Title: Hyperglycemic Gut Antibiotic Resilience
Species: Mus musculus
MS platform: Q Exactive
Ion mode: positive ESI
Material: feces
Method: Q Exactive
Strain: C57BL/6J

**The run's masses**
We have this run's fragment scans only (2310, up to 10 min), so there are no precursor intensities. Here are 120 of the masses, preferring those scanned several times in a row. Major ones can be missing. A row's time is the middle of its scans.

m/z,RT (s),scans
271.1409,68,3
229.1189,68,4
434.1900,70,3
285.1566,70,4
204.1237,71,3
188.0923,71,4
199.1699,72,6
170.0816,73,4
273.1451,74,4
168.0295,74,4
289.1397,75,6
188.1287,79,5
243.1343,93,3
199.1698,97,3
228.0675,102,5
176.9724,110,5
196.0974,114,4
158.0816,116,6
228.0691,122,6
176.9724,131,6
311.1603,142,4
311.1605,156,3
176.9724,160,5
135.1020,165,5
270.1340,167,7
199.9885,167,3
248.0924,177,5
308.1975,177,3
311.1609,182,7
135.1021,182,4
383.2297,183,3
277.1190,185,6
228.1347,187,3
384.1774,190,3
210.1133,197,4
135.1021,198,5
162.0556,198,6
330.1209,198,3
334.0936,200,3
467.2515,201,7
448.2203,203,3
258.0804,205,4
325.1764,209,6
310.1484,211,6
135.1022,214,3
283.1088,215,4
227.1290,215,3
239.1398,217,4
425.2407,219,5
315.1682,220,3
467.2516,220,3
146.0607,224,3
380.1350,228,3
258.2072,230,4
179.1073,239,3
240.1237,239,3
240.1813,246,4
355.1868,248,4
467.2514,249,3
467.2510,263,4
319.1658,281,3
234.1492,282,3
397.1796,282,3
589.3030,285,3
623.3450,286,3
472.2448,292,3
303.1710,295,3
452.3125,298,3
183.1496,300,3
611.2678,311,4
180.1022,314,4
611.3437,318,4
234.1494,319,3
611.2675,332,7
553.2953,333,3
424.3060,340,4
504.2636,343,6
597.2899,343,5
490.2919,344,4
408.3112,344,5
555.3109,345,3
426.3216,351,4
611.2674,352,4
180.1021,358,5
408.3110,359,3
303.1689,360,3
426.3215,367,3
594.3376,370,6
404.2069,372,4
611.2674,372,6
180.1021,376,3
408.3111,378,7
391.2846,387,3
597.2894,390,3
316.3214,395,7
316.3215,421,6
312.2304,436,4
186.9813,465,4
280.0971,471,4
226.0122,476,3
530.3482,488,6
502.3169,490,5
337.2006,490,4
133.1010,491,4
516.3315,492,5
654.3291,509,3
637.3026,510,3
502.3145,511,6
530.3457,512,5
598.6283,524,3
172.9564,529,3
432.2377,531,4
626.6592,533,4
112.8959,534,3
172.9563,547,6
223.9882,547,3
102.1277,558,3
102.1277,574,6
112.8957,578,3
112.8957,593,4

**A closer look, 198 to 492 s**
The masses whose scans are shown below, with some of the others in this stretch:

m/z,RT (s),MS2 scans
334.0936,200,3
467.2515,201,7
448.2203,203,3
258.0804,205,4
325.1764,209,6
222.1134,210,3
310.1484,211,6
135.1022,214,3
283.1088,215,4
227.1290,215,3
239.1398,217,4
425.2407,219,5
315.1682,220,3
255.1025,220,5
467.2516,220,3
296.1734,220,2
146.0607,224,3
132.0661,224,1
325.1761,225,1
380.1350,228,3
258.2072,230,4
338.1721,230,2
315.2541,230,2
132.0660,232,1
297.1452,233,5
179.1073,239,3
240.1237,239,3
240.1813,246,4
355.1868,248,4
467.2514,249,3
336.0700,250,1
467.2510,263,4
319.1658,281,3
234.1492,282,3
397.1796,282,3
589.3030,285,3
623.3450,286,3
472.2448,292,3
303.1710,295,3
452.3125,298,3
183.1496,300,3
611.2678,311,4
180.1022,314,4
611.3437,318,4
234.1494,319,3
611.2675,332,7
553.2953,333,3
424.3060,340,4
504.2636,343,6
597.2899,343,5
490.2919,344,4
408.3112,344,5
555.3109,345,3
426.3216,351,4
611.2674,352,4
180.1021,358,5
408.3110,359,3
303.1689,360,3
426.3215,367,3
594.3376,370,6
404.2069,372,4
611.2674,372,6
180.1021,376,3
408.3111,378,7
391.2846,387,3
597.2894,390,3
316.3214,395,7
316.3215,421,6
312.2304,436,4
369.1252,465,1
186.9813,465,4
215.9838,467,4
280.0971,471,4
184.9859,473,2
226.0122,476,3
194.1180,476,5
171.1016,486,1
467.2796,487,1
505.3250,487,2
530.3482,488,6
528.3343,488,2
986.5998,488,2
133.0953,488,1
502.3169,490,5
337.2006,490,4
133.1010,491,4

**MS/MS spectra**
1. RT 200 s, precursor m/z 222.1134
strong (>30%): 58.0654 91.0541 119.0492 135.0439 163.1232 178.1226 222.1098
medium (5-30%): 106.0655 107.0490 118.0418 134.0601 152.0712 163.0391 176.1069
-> Precursor loses CO2 to 178.1226, CH2O2 to 176.1069, C3H9N to 163.0391. Fragments with one fitting formula: 152.0712 C8H10NO2+, 106.0655 C7H8N+, 91.0541 C7H7+, 58.0654 C3H8N+. Possible markers: 91.0541 (benzyl or tropylium). No confident formula. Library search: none.

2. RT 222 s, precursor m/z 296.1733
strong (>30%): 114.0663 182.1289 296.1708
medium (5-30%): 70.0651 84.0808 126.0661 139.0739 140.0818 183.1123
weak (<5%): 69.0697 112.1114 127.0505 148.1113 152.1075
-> Fragments with one fitting formula: 140.0818 C6H10N3O+, 127.0505 C5H7N2O2+, 126.0661 C5H8N3O+, 114.0663 C4H8N3O+, 84.0808 C5H10N+, 70.0651 C4H8N+. Candidate ion formulas, none certain: C13H22N5O3+, score 0.09. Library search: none.

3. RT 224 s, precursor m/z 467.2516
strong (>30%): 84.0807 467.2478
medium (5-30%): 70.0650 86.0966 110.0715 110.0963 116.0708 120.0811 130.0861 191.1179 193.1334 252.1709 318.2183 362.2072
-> Fragments with one fitting formula: 120.0811 C8H10N+, 116.0708 C5H10NO2+, 110.0963 C7H12N+, 86.0966 C5H12N+, 84.0807 C5H10N+, 70.0650 C4H8N+. Possible markers: 120.0811 (phenylalanine immonium), 86.0966 (leucine or isoleucine immonium), 84.0807 (lysine or pipecolate immonium). Candidate ion formulas, none certain: C22H35N4O7+, score 0.10. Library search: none.

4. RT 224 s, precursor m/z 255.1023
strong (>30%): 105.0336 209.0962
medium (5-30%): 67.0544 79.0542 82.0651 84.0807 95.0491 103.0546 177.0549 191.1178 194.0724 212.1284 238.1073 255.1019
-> Precursor loses CH2O2 to 209.0962, C6H6 to 177.0549. Fragments with one fitting formula: 103.0546 C8H7+, 84.0807 C5H10N+, 82.0651 C5H8N+, 79.0542 C6H7+, 67.0544 C5H7+. Possible markers: 84.0807 (lysine or pipecolate immonium). No confident formula. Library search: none.

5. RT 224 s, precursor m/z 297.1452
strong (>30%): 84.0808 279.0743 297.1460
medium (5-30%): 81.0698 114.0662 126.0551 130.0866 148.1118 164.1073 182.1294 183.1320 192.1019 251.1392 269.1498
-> C14H21N2O5+; most likely C14H20N2O5 as [M+H]+. No structure assigned.
Annotated peaks:
  297.1460 precursor
  269.1498 C13H21N2O4+ (CO lost)
  251.1392 C13H19N2O3+ (CH2O2 lost)
  192.1019 C11H14NO2+
  164.1073 C10H14NO+
  148.1118 C10H14N+
  130.0866 C6H12NO2+
  126.0551 C6H8NO2+
  84.0808 C5H10N+
  81.0698 C6H9+

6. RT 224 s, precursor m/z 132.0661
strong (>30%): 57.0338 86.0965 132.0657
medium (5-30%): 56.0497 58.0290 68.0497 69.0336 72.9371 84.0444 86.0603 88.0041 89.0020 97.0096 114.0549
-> Ion formula C5H10NO3+; adduct and structure open.

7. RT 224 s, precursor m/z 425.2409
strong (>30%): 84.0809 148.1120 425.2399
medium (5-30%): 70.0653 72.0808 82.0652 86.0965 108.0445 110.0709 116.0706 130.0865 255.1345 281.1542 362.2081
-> C20H33N4O6+; most likely C20H32N4O6 as [M+H]+. No structure assigned. Likely class: Polypeptides. This scan alone may not settle the call.
Structure candidates for C20H32N4O6 [M+H]+, most likely first:
  CC(=O)NC(C)C(=O)NC(C(=O)N1CCCC1C(=O)N1CCCC1C(=O)O)C(C)C (in silico): 14%
  none of these: 86%
Annotated peaks:
  425.2399 precursor
  362.2081 C19H28N3O4+ (CH5NO2 lost)
  255.1345 C12H19N2O4+
  148.1120 C10H14N+
  130.0865 C6H12NO2+
  116.0706 C5H10NO2+
  110.0709 C5H8N3+
  108.0445 C6H6NO+
  86.0965 C5H12N+
  84.0809 C5H10N+
  82.0652 C5H8N+
  72.0808 C4H10N+
  70.0653 C4H8N+

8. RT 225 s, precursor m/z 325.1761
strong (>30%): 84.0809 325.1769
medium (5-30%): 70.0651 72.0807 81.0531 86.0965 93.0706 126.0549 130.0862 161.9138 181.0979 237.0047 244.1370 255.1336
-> C16H25N2O5+; most likely C16H24N2O5 as [M+H]+. No structure assigned. Likely class: Carboxylic acids and derivatives.
Annotated peaks:
  325.1769 precursor
  255.1336 C12H19N2O4+ (C4H6O lost)
  181.0979 C9H13N2O2+
  130.0862 C6H12NO2+
  126.0549 C6H8NO2+
  93.0706 C7H9+
  86.0965 C5H12N+
  84.0809 C5H10N+
  72.0807 C4H10N+
  70.0651 C4H8N+

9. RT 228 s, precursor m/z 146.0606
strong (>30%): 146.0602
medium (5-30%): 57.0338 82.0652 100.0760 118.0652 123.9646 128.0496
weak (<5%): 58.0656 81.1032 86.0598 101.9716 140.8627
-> Ion formula C9H8NO+; adduct and structure open.

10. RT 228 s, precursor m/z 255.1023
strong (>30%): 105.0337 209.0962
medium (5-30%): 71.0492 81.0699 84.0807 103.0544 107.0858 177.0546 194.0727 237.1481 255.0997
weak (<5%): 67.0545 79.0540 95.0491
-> Precursor loses CH2O2 to 209.0962, C6H6 to 177.0546. Fragments with one fitting formula: 107.0858 C8H11+, 103.0544 C8H7+, 84.0807 C5H10N+, 81.0699 C6H9+, 71.0492 C4H7O+. No confident formula. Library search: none.

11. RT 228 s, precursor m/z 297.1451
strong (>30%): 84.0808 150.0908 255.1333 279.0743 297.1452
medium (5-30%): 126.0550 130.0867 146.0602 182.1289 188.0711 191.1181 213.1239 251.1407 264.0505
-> C14H21N2O5+; most likely C14H20N2O5 as [M+H]+. No structure assigned. Likely class: Carboxylic acids and derivatives.
Annotated peaks:
  297.1452 precursor
  255.1333 C12H19N2O4+ (C2H2O lost)
  213.1239 C10H17N2O3+ (C4H4O2 lost)
  191.1181 C11H15N2O+
  188.0711 C11H10NO2+
  150.0908 C9H12NO+
  146.0602 C9H8NO+
  130.0867 C6H12NO2+
  126.0550 C6H8NO2+
  84.0808 C5H10N+

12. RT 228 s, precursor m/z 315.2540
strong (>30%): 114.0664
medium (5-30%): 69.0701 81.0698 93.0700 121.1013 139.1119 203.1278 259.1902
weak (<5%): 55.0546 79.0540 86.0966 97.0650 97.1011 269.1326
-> Ion formula C18H35O4+; adduct and structure open.

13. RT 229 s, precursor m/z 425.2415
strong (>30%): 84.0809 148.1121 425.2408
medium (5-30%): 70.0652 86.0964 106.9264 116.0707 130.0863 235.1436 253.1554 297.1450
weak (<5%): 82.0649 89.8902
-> C20H33N4O6+; most likely C20H32N4O6 as [M+H]+. No structure assigned. Likely class: Polypeptides. This scan alone may not settle the call.
Structure candidates for C20H32N4O6 [M+H]+, most likely first:
  CC(=O)NC(C)C(=O)NC(C(=O)N1CCCC1C(=O)N1CCCC1C(=O)O)C(C)C (in silico): 14%
  none of these: 86%
Annotated peaks:
  425.2408 precursor
  297.1450 C14H21N2O5+
  253.1554 C13H21N2O3+
  235.1436 C13H19N2O2+
  148.1121 C10H14N+
  130.0863 C6H12NO2+
  116.0707 C5H10NO2+
  86.0964 C5H12N+
  84.0809 C5H10N+
  82.0649 C5H8N+
  70.0652 C4H8N+

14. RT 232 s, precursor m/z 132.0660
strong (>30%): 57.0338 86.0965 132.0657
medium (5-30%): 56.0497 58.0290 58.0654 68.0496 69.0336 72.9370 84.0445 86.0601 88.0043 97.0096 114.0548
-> C5H10NO3+; most likely C5H9NO3 as [M+H]+. No structure assigned.
Structure candidates for C5H9NO3 [M+H]+, most likely first:
  [2-(hydroxymethyl)-4,5-dihydro-1,3-oxazol-4-yl]methanol, OCC1=NC(CO)CO1: 7%
  2-(hydroxymethyl)-3,4-dihydro-2H-pyrrole-3,4-diol, OCC1N=CC(O)C1O: 5%
  none of these: 88%
Annotated peaks:
  132.0657 precursor
  114.0548 C5H8NO2+ (H2O lost)
  86.0601 C4H8NO+ (CH2O2 lost)
  84.0445 C4H6NO+ (CH4O2 lost)
  69.0336 C4H5O+ (CH5NO2 lost)
  68.0496 C4H6N+ (CH2O2 + H2O lost)
  58.0654 C3H8N+ (C2H2O3 lost)
  58.0290 C2H4NO+ (C3H6O2 lost)
  57.0338 C3H5O+ (C2H5NO2 lost)
  56.0497 C3H6N+ (C2H4O3 lost)

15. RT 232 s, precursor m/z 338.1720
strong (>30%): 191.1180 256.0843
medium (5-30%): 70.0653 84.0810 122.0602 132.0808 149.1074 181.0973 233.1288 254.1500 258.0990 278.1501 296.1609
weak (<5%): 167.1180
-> Best ion formula, uncertain: C16H24N3O5+. This ion alone may not settle the call.
Annotated peaks:
  296.1609 C14H22N3O4+ (C2H2O lost)
  278.1501 C14H20N3O3+ (C2H4O2 lost)
  256.0843 C14H12N2O3+•
  254.1500 C12H20N3O3+ (C4H4O2 lost)
  233.1288 C13H17N2O2+
  191.1180 C11H15N2O+
  181.0973 C9H13N2O2+
  167.1180 C9H15N2O+
  149.1074 C9H13N2+
  132.0808 C9H10N+
  122.0602 C7H8NO+
  84.0810 C5H10N+
  70.0653 C4H8N+

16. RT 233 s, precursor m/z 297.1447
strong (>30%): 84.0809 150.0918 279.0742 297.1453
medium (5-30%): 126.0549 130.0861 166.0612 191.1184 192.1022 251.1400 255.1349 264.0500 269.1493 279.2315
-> C14H21N2O5+; most likely C14H20N2O5 as [M+H]+. No structure assigned. Likely class: Carboxylic acids and derivatives.
Annotated peaks:
  297.1453 precursor
  269.1493 C13H21N2O4+ (CO lost)
  255.1349 C12H19N2O4+ (C2H2O lost)
  251.1400 C13H19N2O3+ (CH2O2 lost)
  192.1022 C11H14NO2+
  191.1184 C11H15N2O+
  150.0918 C9H12NO+
  130.0861 C6H12NO2+
  126.0549 C6H8NO2+
  84.0809 C5H10N+

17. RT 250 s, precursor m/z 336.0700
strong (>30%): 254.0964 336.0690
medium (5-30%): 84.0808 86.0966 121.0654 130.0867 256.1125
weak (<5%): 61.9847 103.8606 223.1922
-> Precursor loses SO3 to 256.1125. Candidate ion formulas, none certain: C19H14NO3S+, score 0.60. If C19H14NO3S+: peaks explained: 256.1125 C19H14N+, 254.0964 C19H12N+. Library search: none.

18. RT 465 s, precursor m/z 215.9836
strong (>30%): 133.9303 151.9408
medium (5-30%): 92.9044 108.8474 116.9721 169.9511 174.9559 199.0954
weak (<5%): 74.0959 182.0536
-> Likely inorganic or metal-containing ion.

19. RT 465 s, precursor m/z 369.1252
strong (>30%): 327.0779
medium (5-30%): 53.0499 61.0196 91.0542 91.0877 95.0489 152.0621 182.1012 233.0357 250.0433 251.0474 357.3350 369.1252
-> [M+H]+ of C21H21O4P; a weak lead is diphenyl (4-propan-2-ylphenyl) phosphate, CC(C)c1ccc(OP(=O)(Oc2ccccc2)Oc2ccccc2)cc1 or something close to it. Likely class: Organic phosphoric acids and derivatives.
Annotated peaks:
  369.1252 precursor
  327.0779 C18H16O4P+ (C3H6 lost)
  251.0474 C12H12O4P+
  233.0357 C12H10O3P+
  95.0489 C6H7O+
  91.0542 C7H7+

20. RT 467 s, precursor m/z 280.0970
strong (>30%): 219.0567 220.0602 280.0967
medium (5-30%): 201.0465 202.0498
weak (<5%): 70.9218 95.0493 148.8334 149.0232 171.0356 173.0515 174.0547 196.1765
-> Reads as calcium adduct ion (CaC11H18N3O3+).

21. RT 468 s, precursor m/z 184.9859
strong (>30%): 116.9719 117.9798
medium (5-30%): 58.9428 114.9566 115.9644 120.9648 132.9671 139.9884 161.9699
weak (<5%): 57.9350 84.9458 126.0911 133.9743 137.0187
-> Likely inorganic or metal-containing ion.

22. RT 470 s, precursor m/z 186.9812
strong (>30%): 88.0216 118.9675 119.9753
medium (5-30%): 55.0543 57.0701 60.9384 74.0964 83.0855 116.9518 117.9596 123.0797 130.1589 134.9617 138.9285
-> Likely inorganic or metal-containing ion.

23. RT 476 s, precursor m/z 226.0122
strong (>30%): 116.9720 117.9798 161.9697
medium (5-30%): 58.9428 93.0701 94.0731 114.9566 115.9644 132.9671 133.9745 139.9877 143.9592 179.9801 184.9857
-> Likely inorganic or metal-containing ion.

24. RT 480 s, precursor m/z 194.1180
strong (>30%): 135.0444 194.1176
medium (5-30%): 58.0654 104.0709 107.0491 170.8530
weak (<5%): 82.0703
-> [M]+ of C11H16NO2; best candidate, uncertain: (4-carboxyphenyl)methyl-trimethylazanium, C[N+](C)(C)Cc1ccc(C(=O)O)cc1.
Structure candidates for C11H16NO2 [M]+, most likely first:
  (4-carboxyphenyl)methyl-trimethylazanium, C[N+](C)(C)Cc1ccc(C(=O)O)cc1: 57%
  (3-carboxyphenyl)methyl-trimethylazanium, C[N+](C)(C)Cc1cccc(C(=O)O)c1: 6%
  none of these: 37%
Annotated peaks:
  194.1176 precursor
  135.0444 C8H7O2+ (C3H9N lost)
  107.0491 C7H7O+ (C4H9NO lost)
  104.0709 C4H10NO2+ (C7H6 lost)
  58.0654 C3H8N+

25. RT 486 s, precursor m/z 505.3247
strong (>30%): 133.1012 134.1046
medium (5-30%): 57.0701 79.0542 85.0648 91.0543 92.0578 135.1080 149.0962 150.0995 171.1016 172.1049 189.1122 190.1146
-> Fragments with one fitting formula: 149.0962 C10H13O+, 133.1012 C10H13+, 91.0543 C7H7+, 85.0648 C5H9O+, 79.0542 C6H7+, 57.0701 C4H9+. Possible markers: 91.0543 (benzyl or tropylium). No confident formula. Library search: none.

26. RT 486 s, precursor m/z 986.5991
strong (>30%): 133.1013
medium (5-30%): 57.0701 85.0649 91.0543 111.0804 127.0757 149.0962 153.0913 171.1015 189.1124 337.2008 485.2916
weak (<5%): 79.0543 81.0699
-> Likely CCCc1ccc(C2OC(C(O)CO)C3OC(c4ccc(CCC)cc4)OC(CCC)C3O2)cc1 (C29H40O6, [2M+NH4]+). Likely class: Benzene and substituted derivatives. This ion alone may not settle the call.
Annotated peaks:
  485.2916 C29H41O6+
  337.2008 C19H29O5+
  189.1124 C9H17O4+
  171.1015 C9H15O3+
  153.0913 C9H13O2+
  149.0962 C10H13O+
  133.1013 C10H13+
  127.0757 C7H11O2+
  111.0804 C7H11O+
  91.0543 C7H7+ benzyl/tropylium
  85.0649 C5H9O+
  81.0699 C6H9+
  79.0543 C6H7+
  57.0701 C4H9+

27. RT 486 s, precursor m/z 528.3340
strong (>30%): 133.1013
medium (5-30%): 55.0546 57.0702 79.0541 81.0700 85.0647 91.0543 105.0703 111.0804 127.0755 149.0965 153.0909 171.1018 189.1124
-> Best ion formula, uncertain: C31H46NO6+.
Annotated peaks:
  189.1124 C9H17O4+
  171.1018 C9H15O3+
  153.0909 C9H13O2+
  149.0965 C10H13O+
  133.1013 C10H13+
  127.0755 C7H11O2+
  111.0804 C7H11O+
  105.0703 C8H9+
  91.0543 C7H7+
  85.0647 C5H9O+
  81.0700 C6H9+
  79.0541 C6H7+
  57.0702 C4H9+
  55.0546 C4H7+

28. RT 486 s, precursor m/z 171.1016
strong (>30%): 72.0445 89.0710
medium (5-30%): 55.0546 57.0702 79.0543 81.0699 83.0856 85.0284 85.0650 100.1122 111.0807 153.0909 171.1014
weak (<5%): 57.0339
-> C9H15O3+; most likely C9H14O3 as [M+H]+. No structure assigned. Much of the strong signal is not assigned to this ion.

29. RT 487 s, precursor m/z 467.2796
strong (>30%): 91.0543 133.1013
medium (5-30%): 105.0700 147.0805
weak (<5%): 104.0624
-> Appears at about the same time as scan 26, and together they fit one molecule, C29H40O6, as [2M+NH4]+ there and [M+H-H2O]+ here. That would make the ion C29H39O5+.
Structure candidates for C29H40O6 [M+H-H2O]+, most likely first:
  CCCc1ccc(C2OC(C(O)CO)C3OC(c4ccc(CCC)cc4)OC(CCC)C3O2)cc1: 23%
  none of these: 77%
Annotated peaks:
  147.0805 C10H11O+
  133.1013 C10H13+
  105.0700 C8H9+
  91.0543 C7H7+

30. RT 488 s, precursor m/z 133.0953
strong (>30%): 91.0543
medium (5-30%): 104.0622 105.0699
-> No confident formula. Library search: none.

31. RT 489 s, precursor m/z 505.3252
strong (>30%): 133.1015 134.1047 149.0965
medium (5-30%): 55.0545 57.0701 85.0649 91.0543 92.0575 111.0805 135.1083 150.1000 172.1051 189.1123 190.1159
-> Fragments with one fitting formula: 149.0965 C10H13O+, 133.1015 C10H13+, 111.0805 C7H11O+, 91.0543 C7H7+, 85.0649 C5H9O+, 57.0701 C4H9+, 55.0545 C4H7+. Possible markers: 91.0543 (benzyl or tropylium). No confident formula. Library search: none.

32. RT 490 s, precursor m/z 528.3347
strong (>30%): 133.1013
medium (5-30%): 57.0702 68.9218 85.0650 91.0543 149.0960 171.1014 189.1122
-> Best ion formula, uncertain: C31H46NO6+.
Annotated peaks:
  189.1122 C9H17O4+
  171.1014 C9H15O3+
  149.0960 C10H13O+
  133.1013 C10H13+
  91.0543 C7H7+
  85.0650 C5H9O+
  57.0702 C4H9+

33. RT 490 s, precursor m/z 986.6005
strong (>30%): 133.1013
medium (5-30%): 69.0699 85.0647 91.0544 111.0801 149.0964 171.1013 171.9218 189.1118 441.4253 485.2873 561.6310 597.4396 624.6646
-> Likely CCCc1ccc(C2OC(C(O)CO)C3OC(c4ccc(CCC)cc4)OC(CCC)C3O2)cc1 (C29H40O6, [2M+NH4]+). Likely class: Benzene and substituted derivatives. This ion alone may not settle the call.
Annotated peaks:
  189.1118 C9H17O4+
  171.1013 C9H15O3+
  149.0964 C10H13O+
  133.1013 C10H13+
  111.0801 C7H11O+
  91.0544 C7H7+ benzyl/tropylium
  85.0647 C5H9O+
  69.0699 C5H9+

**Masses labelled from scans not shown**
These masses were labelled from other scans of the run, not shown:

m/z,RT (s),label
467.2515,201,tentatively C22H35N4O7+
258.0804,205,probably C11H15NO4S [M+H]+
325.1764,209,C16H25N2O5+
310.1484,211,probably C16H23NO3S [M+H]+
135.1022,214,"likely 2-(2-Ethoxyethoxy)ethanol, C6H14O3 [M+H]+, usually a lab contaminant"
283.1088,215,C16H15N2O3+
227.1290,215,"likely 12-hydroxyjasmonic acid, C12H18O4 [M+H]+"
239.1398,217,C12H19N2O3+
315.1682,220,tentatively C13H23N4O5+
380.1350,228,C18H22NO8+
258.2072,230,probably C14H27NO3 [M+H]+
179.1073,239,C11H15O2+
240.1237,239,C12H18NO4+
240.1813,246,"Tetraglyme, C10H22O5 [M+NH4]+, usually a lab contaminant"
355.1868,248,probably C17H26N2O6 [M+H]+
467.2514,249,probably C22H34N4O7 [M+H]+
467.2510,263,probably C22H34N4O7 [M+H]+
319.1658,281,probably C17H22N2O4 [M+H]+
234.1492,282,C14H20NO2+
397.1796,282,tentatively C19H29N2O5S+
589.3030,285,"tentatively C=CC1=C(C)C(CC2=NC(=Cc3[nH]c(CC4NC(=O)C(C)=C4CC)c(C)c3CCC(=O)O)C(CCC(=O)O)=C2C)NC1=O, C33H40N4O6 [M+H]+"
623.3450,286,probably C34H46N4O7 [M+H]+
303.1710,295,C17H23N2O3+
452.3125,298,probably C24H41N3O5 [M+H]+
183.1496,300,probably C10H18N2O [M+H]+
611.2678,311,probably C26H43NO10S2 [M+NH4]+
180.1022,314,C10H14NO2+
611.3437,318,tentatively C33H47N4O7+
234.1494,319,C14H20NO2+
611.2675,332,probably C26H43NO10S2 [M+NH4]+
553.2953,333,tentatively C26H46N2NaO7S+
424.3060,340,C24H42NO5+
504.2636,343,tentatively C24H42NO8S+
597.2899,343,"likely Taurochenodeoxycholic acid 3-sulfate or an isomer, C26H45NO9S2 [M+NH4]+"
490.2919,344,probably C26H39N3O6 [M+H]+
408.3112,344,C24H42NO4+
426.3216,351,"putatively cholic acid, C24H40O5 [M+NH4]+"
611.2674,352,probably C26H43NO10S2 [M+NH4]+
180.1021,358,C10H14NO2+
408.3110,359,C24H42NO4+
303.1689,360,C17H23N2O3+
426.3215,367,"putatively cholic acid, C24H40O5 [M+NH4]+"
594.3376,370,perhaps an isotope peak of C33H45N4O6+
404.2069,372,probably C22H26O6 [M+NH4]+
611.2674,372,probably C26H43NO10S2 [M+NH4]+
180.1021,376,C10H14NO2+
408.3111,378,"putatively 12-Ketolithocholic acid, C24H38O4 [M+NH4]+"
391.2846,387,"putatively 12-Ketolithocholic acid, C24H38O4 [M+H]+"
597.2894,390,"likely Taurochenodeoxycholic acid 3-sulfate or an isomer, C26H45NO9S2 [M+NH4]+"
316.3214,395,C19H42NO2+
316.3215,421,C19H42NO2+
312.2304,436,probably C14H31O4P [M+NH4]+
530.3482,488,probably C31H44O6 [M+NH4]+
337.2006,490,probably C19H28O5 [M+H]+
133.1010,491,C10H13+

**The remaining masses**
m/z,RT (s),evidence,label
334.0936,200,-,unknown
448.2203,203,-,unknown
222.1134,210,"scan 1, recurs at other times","unknown (perhaps background, or a peak's tail)"
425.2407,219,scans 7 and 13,probably C20H32N4O6 [M+H]+
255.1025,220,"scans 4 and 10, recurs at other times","unknown (perhaps background, or a peak's tail)"
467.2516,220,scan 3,unknown
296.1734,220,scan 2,unknown
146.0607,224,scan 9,probably C9H8NO+
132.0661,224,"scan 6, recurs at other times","probably C5H10NO3+ (perhaps background, or a peak's tail)"
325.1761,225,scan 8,probably C16H24N2O5 [M+H]+
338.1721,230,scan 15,tentatively C16H24N3O5+
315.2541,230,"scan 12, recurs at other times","probably C18H35O4+ (perhaps background, or a peak's tail)"
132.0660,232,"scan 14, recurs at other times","probably C5H9NO3 [M+H]+ (perhaps background, or a peak's tail)"
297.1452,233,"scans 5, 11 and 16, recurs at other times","probably C14H20N2O5 [M+H]+ (perhaps background, or a peak's tail)"
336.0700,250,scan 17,unknown
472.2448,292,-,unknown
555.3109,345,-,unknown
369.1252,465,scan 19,"tentatively diphenyl (4-propan-2-ylphenyl) phosphate or an isomer, C21H21O4P [M+H]+, usually a lab contaminant"
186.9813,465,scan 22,probably an inorganic or metal-containing ion
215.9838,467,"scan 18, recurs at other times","probably an inorganic or metal-containing ion (perhaps background, or a peak's tail)"
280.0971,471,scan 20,probably a calcium adduct ion
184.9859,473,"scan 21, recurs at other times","probably an inorganic or metal-containing ion (perhaps background, or a peak's tail)"
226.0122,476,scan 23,probably an inorganic or metal-containing ion
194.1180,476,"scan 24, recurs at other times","tentatively (4-carboxyphenyl)methyl-trimethylazanium, C11H16NO2 [M]+, usually a lab contaminant (perhaps background, or a peak's tail)"
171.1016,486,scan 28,probably C9H14O3 [M+H]+ (the spectrum may be mixed)
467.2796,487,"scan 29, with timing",probably [M+H-H2O]+ of the molecule that gives 986.5998 (C29H40O6)
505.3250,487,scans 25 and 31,unknown
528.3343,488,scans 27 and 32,tentatively C31H46NO6+
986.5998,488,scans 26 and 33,"likely CCCc1ccc(C2OC(C(O)CO)C3OC(c4ccc(CCC)cc4)OC(CCC)C3O2)cc1, C29H40O6 [2M+NH4]+"
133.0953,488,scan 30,unknown
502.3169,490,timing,probably [M+NH4]+ of the molecule that gives 986.5998 (C29H40O6)

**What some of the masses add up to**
- At 488 s, 3 masses probably come from one molecule, likely CCCc1ccc(C2OC(C(O)CO)C3OC(c4ccc(CCC)cc4)OC(CCC)C3O2)cc1 (C29H40O6): 986.5998 [2M+NH4]+, 502.3169 [M+NH4]+ and 467.2796 [M+H-H2O]+.